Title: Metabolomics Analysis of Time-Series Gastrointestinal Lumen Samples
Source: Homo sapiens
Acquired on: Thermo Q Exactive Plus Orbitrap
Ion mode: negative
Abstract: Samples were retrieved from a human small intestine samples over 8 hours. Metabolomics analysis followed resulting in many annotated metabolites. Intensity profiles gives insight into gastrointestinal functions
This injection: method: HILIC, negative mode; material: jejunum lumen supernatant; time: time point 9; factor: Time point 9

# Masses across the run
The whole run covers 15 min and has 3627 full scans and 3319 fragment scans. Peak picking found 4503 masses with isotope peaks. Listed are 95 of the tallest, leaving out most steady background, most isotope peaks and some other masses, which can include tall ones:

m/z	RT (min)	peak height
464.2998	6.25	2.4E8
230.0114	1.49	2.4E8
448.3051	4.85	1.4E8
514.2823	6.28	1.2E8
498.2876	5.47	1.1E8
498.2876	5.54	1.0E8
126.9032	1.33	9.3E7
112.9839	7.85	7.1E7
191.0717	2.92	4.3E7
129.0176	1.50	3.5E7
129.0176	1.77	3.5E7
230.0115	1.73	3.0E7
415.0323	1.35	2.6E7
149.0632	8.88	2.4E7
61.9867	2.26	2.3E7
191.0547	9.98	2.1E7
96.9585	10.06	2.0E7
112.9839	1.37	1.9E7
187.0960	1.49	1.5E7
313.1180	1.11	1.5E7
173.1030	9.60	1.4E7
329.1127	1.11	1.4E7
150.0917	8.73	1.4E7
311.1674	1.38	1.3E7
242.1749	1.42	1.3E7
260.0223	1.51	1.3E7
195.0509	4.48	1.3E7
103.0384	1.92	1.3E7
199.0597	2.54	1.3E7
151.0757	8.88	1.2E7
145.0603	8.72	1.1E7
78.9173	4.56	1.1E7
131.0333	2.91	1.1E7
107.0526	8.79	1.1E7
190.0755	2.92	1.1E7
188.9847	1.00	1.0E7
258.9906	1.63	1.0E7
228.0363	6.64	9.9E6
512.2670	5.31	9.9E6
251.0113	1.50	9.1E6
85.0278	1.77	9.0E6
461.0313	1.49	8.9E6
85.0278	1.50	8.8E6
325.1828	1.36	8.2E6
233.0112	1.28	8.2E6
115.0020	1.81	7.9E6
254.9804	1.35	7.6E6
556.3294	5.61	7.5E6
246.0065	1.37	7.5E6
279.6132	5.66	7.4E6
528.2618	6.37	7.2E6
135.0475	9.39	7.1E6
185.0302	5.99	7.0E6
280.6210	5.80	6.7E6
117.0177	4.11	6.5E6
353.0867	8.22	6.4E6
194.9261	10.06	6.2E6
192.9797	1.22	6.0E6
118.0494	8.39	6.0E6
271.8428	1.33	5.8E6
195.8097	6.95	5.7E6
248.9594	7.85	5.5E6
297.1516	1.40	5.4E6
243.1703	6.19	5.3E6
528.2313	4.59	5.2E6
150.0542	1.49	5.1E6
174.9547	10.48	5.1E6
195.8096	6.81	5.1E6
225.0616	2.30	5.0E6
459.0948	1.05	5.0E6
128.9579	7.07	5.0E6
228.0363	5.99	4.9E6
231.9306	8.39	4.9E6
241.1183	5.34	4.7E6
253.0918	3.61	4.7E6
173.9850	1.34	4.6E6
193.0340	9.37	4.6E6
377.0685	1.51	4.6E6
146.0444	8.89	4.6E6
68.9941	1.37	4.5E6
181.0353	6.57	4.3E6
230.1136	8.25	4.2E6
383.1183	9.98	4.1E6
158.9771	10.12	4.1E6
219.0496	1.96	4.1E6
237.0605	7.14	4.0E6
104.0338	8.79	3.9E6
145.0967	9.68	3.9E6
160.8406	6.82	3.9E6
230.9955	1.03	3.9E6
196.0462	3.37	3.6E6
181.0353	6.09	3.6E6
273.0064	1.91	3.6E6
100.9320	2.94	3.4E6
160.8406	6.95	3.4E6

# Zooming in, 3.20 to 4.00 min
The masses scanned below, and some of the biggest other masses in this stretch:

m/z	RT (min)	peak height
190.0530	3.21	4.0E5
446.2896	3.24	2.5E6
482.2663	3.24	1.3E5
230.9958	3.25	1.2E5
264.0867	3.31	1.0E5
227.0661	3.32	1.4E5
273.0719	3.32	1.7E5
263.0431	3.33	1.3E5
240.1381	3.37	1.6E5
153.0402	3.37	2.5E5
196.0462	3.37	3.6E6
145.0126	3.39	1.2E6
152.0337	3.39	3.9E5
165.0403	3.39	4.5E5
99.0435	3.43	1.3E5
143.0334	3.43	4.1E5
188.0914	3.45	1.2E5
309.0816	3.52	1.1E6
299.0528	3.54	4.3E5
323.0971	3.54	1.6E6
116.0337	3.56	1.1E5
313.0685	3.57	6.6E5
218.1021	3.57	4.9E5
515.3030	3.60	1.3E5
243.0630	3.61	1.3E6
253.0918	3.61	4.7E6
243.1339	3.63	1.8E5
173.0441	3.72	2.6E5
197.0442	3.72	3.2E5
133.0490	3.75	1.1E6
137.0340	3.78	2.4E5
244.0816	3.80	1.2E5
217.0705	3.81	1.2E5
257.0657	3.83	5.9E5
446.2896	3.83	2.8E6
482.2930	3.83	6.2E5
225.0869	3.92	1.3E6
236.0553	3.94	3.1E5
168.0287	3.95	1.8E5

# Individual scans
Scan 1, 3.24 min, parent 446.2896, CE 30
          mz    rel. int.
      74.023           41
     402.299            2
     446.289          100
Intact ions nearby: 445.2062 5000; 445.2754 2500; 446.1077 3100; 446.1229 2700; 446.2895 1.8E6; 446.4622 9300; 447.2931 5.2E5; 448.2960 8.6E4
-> Tentative composition C26H40NO5-. Estimated probability 0.62.
Chance of each structure for C26H41NO5 [M-H]-:
  7-oxo-glycolithocholate, CC(CCC(=O)NCC(=O)O)C1CCC2C3C(=O)CC4CC(O)CCC4(C)C3CCC12C, p=0.21
  CC(CCC(=O)NCC(=O)O)C1CCC2C3CCC4CC(=O)CCC4(C)C3CC(O)C12C (in silico), p=0.04
  none of these, p=0.75
Fragment ions:
  m/z 446.289 C26H40NO5- precursor
  m/z 402.299 C25H40NO3- loss of CO2
  m/z 74.023 C2H4NO2-

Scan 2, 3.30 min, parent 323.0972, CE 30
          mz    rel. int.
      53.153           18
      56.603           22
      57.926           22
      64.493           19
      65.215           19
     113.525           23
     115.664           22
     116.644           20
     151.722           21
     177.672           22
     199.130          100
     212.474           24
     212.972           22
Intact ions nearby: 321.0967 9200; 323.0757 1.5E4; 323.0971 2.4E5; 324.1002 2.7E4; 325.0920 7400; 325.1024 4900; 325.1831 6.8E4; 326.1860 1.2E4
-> Tentative composition C12H19O10-. A better scan would help confirm this. Some main peaks are unassigned, so the spectrum may be mixed.

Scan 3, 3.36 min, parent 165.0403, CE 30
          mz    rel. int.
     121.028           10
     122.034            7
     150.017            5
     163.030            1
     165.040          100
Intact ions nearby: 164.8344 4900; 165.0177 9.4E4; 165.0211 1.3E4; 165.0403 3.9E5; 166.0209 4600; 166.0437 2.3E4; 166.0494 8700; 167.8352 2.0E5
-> Likely formula C6H6N4O2 ([M-H]-, ion C6H5N4O2-). Estimated probability 0.90.
Chance of each structure for C6H6N4O2 [M-H]-:
  7-methylxanthine, Cn1cnc2nc(O)nc(O)c21, p=0.27
  3-Methylxanthine, Cn1c(=O)[nH]c(=O)c2[nH]cnc21, p=0.04
  none of these, p=0.69
Fragment ions:
  m/z 165.040 C6H5N4O2- precursor
  m/z 122.034 C5H4N3O- loss of HNCO
  m/z 121.028 C5H3N3O-•

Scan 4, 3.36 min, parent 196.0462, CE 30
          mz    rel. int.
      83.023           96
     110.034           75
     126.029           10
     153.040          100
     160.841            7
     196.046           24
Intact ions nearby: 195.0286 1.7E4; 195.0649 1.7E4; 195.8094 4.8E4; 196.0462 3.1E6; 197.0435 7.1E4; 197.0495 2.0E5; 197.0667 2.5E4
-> Candidate ion formulas, none certain: C6H6N5O3-, score 0.70. The first would be C6H7N5O3 as [M-H]-. Assuming C6H6N5O3-: peaks explained: 153.040 C5H5N4O2-, 126.029 C4H4N3O2-, 110.034 C4H4N3O-, 83.023 C3H3N2O-. Mass differences fit HNCO to 153.040.

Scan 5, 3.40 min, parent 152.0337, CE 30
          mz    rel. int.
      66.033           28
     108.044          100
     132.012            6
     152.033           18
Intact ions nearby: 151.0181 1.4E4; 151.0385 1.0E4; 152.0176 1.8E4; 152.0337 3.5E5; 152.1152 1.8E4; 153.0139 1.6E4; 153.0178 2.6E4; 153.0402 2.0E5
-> Likely formula C7H7NO3 ([M-H]-, ion C7H6NO3-). Estimated probability 0.90.
Chance of each structure for C7H7NO3 [M-H]-:
  4-aminosalicylic acid, Nc1ccc(C(=O)O)c(O)c1, p=0.14
  3-amino-5-hydroxybenzoic acid, Nc1cc(O)cc(C(=O)O)c1, p=0.09
  5-acetyl-1H-pyrrole-3-carboxylic acid, CC(=O)c1cc(C(=O)O)c[nH]1, p=0.07
  7-oxo-1-azabicyclo[3.2.0]hept-2-ene-2-carboxylic acid, O=C(O)C1=CCC2CC(=O)N12, p=0.04
  CC(=O)c1c[nH]cc1C(=O)O (in silico), p=0.03
  none of these, p=0.63
Fragment ions:
  m/z 152.033 C7H6NO3- precursor
  m/z 108.044 C6H6NO- loss of CO2
  m/z 66.033 C4H4N- loss of C3H2O3

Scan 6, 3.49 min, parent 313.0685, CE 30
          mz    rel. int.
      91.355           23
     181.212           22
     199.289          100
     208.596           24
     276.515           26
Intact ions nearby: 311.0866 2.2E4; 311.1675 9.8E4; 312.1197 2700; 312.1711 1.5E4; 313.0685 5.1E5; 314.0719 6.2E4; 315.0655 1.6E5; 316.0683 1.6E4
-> Tentative composition C11H18ClO8-. This ion alone may not settle the call. Some main peaks are unassigned, so the spectrum may be mixed.

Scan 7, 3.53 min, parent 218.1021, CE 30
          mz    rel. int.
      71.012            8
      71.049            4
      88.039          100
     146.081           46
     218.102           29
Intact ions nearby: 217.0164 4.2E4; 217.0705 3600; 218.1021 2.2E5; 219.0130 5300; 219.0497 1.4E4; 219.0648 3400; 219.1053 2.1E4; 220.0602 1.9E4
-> C9H17NO5, seen as [M-H]-; assigned to pantothenic acid, CC(C)(CO)C(O)C(=O)NCCC(=O)O. Estimated probability 0.97.
Chance of each structure for C9H17NO5 [M-H]-:
  pantothenic acid, CC(C)(CO)C(O)C(=O)NCCC(=O)O, p=0.97
  none of these, p=0.03
Fragment ions:
  m/z 218.102 C9H16NO5- precursor
  m/z 146.081 C6H12NO3- (piece *NC(=O)C(O)C(C)(C)CO)
  m/z 88.039 C3H6NO2- loss of C6H10O3
  m/z 71.012 C3H3O2- loss of C6H13NO3

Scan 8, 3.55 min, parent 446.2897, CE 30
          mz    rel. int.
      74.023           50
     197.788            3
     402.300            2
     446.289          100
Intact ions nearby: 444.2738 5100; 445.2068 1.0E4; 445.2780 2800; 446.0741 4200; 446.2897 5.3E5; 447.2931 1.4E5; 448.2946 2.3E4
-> Likely formula C26H41NO5 ([M-H]-, ion C26H40NO5-). Estimated probability 0.95. Class: Steroids and steroid derivatives.
Chance of each structure for C26H41NO5 [M-H]-:
  7-oxo-glycolithocholate, CC(CCC(=O)NCC(=O)O)C1CCC2C3C(=O)CC4CC(O)CCC4(C)C3CCC12C, p=0.20
  CC(CCC(=O)NCC(=O)O)C1CCC2C3CCC4CC(=O)CCC4(C)C3CC(O)C12C (in silico), p=0.05
  none of these, p=0.75
Fragment ions:
  m/z 446.289 C26H40NO5- precursor
  m/z 402.300 C25H40NO3- loss of CO2
  m/z 74.023 C2H4NO2-

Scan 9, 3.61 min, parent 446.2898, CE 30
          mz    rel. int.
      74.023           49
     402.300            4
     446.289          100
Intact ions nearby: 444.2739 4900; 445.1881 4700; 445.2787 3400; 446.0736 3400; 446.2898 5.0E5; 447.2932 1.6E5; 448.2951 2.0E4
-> Likely formula C26H41NO5 ([M-H]-, ion C26H40NO5-). Estimated probability 0.90. Class: Steroids and steroid derivatives.
Chance of each structure for C26H41NO5 [M-H]-:
  7-oxo-glycolithocholate, CC(CCC(=O)NCC(=O)O)C1CCC2C3C(=O)CC4CC(O)CCC4(C)C3CCC12C, p=0.16
  CC(CCC(=O)NCC(=O)O)C1CCC2C3C(O)CC4CC(=O)CCC4(C)C3CCC12C (in silico), p=0.07
  CC(CCC(=O)NCC(=O)O)C1CCC2C3CCC4CC(O)CCC4(C)C3CC(=O)C12C (in silico), p=0.03
  CC(CCC(=O)NCC(=O)O)C1CCC2C3CCC4CC(=O)CCC4(C)C3CC(O)C12C (in silico), p=0.03
  none of these, p=0.71
Fragment ions:
  m/z 446.289 C26H40NO5- precursor
  m/z 402.300 C25H40NO3- loss of CO2
  m/z 74.023 C2H4NO2-

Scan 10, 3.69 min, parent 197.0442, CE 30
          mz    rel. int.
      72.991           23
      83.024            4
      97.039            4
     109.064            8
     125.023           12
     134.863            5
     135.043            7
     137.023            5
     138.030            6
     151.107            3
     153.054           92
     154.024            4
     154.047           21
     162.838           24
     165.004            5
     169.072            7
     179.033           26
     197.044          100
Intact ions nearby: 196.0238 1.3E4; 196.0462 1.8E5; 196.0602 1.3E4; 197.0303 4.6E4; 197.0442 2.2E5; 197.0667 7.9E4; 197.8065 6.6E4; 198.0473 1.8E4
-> Likely formula C9H10O5 ([M-H]-, ion C9H9O5-). Estimated probability 0.99.
Fragment ions:
  m/z 197.044 C9H9O5- precursor
  m/z 179.033 C9H7O4- loss of H2O
  m/z 153.054 C8H9O3- loss of CO2
  m/z 137.023 C7H5O3- loss of C2H4O2
  m/z 135.043 C8H7O2- loss of CH2O3
  m/z 125.023 C6H5O3- loss of C3H4O2
  m/z 109.064 C7H9O- loss of C2O4
  m/z 72.991 C2HO3- loss of C7H8O2

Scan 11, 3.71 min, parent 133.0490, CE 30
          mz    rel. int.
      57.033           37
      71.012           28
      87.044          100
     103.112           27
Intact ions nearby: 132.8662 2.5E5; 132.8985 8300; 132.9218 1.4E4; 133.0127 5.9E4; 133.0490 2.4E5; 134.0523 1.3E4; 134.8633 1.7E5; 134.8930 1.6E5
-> The ion is C5H9O4-. Estimated probability 0.92.
Fragment ions:
  m/z 87.044 C4H7O2- loss of CH2O2
  m/z 71.012 C3H3O2- loss of C2H6O2

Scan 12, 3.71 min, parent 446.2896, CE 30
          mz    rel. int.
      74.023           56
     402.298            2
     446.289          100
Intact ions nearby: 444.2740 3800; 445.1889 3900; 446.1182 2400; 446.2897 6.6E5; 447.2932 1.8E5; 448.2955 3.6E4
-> Likely formula C26H41NO5 ([M-H]-, ion C26H40NO5-). Estimated probability 0.95.
Chance of each structure for C26H41NO5 [M-H]-:
  7-oxo-glycolithocholate, CC(CCC(=O)NCC(=O)O)C1CCC2C3C(=O)CC4CC(O)CCC4(C)C3CCC12C, p=0.20
  CC(CCC(=O)NCC(=O)O)C1CCC2C3CCC4CC(=O)CCC4(C)C3CC(O)C12C (in silico), p=0.05
  none of these, p=0.75
Fragment ions:
  m/z 446.289 C26H40NO5- precursor
  m/z 402.298 C25H40NO3- loss of CO2
  m/z 74.023 C2H4NO2-

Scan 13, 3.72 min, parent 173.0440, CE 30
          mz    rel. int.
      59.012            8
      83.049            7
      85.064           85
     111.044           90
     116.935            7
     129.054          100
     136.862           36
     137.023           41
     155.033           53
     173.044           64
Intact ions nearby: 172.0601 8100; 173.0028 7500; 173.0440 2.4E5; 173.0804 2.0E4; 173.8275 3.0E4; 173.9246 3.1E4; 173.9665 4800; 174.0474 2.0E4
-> Likely formula C7H10O5 ([M-H]-, ion C7H9O5-). Estimated probability 0.99.
Chance of each structure for C7H10O5 [M-H]-:
  4-oxoheptanedioic acid, O=C(O)CCC(=O)CCC(=O)O, p=0.34
  2-Oxoheptanedioic acid, O=C(O)CCCCC(=O)C(=O)O, p=0.09
  O=CC(CCC(=O)O)CC(=O)O (in silico), p=0.07
  2-(3-oxopropyl)butanedioic acid, O=CCCC(CC(=O)O)C(=O)O, p=0.03
  none of these, p=0.47
Fragment ions:
  m/z 173.044 C7H9O5- precursor
  m/z 155.033 C7H7O4- loss of H2O
  m/z 137.023 C7H5O3- loss of 2 H2O
  m/z 129.054 C6H9O3- loss of CO2
  m/z 111.044 C6H7O2- loss of CH2O3
  m/z 85.064 C5H9O- loss of C2O4
  m/z 83.049 C5H7O- loss of C2H2O4
  m/z 59.012 C2H3O2- loss of C5H6O3

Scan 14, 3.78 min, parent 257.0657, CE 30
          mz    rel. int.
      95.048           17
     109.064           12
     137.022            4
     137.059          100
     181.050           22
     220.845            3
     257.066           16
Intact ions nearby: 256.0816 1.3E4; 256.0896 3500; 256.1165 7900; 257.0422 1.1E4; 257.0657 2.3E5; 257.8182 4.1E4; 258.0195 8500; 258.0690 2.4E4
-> The ion is C11H13O7-. Estimated probability 1.00.
Fragment ions:
  m/z 257.066 C11H13O7- precursor
  m/z 181.050 C9H9O4- loss of C2H4O3
  m/z 137.059 C8H9O2- loss of C3H4O5
  m/z 109.064 C7H9O- loss of C4H4O6
  m/z 95.048 C6H7O- loss of C5H6O6

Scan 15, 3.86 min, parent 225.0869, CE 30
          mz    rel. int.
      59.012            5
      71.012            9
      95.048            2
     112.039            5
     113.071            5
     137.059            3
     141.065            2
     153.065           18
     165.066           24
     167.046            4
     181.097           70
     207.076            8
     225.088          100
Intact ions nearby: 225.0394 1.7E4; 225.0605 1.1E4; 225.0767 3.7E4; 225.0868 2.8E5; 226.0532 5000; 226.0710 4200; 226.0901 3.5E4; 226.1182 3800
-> The ion is C10H13N2O4-. Estimated probability 1.00. Class: Carboxylic acids and derivatives.
Fragment ions:
  m/z 225.088 C10H13N2O4- precursor
  m/z 207.076 C10H11N2O3- loss of H2O
  m/z 181.097 C9H13N2O2- loss of CO2
  m/z 167.046 C7H7N2O3- loss of C3H6O
  m/z 165.066 C8H9N2O2- loss of C2H4O2
  m/z 153.065 C7H9N2O2- loss of C3H4O2
  m/z 137.059 C8H9O2- loss of C2H4N2O2
  m/z 113.071 C5H9N2O- loss of C5H4O3
  m/z 112.039 C5H6NO2- loss of C5H7NO2
  m/z 71.012 C3H3O2- loss of C7H10N2O2

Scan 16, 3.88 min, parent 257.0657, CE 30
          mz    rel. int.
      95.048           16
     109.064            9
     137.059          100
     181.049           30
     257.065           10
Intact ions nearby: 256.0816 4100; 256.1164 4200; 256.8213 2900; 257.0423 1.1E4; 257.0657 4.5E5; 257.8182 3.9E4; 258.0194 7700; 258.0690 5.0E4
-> Likely formula C11H14O7 ([M-H]-, ion C11H13O7-). Estimated probability 0.77.
Fragment ions:
  m/z 257.065 C11H13O7- precursor
  m/z 181.049 C9H9O4- loss of C2H4O3
  m/z 137.059 C8H9O2- loss of C3H4O5
  m/z 109.064 C7H9O- loss of C4H4O6
  m/z 95.048 C6H7O- loss of C5H6O6

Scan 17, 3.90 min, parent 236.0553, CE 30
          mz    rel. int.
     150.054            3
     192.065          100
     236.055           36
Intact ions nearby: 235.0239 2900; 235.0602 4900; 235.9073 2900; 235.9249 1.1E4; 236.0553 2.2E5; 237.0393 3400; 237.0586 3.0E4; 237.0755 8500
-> Likely formula C11H11NO5 ([M-H]-, ion C11H10NO5-). Estimated probability 0.91.
Fragment ions:
  m/z 236.055 C11H10NO5- precursor
  m/z 192.065 C10H10NO3- loss of CO2

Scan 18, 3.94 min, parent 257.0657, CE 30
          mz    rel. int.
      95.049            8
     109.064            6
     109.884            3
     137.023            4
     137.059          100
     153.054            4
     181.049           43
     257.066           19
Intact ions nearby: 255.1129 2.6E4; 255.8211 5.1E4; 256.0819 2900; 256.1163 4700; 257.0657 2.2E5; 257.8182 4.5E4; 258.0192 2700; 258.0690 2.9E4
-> The ion is C11H13O7-. Estimated probability 1.00.
Fragment ions:
  m/z 257.066 C11H13O7- precursor
  m/z 181.049 C9H9O4- loss of C2H4O3
  m/z 153.054 C8H9O3- loss of C3H4O4
  m/z 137.059 C8H9O2- loss of C3H4O5
  m/z 109.064 C7H9O- loss of C4H4O6
  m/z 95.049 C6H7O- loss of C5H6O6

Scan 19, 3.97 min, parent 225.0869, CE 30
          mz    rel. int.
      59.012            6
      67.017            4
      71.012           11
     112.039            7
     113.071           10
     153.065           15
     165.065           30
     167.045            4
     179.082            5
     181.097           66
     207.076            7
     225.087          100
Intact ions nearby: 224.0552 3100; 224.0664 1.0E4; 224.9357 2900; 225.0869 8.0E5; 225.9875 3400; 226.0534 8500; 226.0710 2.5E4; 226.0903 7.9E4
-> The ion is C10H13N2O4-. Estimated probability 1.00. Class: Carboxylic acids and derivatives.
Fragment ions:
  m/z 225.087 C10H13N2O4- precursor
  m/z 207.076 C10H11N2O3- loss of H2O
  m/z 181.097 C9H13N2O2- loss of CO2
  m/z 179.082 C9H11N2O2- loss of CH2O2
  m/z 167.045 C7H7N2O3- loss of C3H6O
  m/z 165.065 C8H9N2O2- loss of C2H4O2
  m/z 153.065 C7H9N2O2- loss of C3H4O2
  m/z 113.071 C5H9N2O- loss of C5H4O3
  m/z 112.039 C5H6NO2- loss of C5H7NO2
  m/z 71.012 C3H3O2- loss of C7H10N2O2
  m/z 67.017 C4H3O- loss of C6H10N2O3
  m/z 59.012 C2H3O2- loss of C8H10N2O2

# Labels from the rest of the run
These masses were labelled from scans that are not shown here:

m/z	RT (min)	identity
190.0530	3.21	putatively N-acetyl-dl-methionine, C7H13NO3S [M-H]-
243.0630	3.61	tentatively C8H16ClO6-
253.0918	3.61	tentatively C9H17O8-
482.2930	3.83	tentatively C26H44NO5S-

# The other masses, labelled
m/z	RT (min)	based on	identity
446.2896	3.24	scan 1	tentatively C26H40NO5-
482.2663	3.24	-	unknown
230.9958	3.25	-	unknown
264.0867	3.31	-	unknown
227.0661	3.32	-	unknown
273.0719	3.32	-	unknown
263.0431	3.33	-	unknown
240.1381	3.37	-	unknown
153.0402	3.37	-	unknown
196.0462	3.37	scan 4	unknown
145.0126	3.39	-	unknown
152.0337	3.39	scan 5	probably C7H7NO3 [M-H]-
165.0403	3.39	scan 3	probably C6H6N4O2 [M-H]-
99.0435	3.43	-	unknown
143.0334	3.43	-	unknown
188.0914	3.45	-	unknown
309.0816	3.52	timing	probably [M+HCOO]- of the molecule that gives 323.0971 (tentatively C10H16O8)
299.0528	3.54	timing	probably [M+Cl]- of the molecule that gives 323.0971 (tentatively C10H16O8)
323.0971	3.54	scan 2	tentatively C12H19O10- (the spectrum may be mixed), which with 309.0816 and 299.0528 fits [M+CH3COO]- of C10H16O8
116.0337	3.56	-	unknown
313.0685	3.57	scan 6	tentatively C11H18ClO8- (the spectrum may be mixed)
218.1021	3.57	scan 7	pantothenic acid, C9H17NO5 [M-H]-
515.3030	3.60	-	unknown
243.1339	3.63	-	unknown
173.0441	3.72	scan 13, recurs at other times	probably C7H10O5 [M-H]- (perhaps background, or a peak's tail)
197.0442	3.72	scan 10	probably C9H10O5 [M-H]-
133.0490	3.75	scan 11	C5H9O4-
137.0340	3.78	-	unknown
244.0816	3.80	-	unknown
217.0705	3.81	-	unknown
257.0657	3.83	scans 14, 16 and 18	probably C11H14O7 [M-H]-
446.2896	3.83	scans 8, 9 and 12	probably C26H41NO5 [M-H]-
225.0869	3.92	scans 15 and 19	C10H13N2O4-
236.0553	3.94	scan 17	probably C11H11NO5 [M-H]-
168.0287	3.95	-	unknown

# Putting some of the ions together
- At 3.54 min, 3 masses probably come from one molecule, C10H16O8: 323.0971 [M+CH3COO]-, 309.0816 [M+HCOO]- and 299.0528 [M+Cl]-.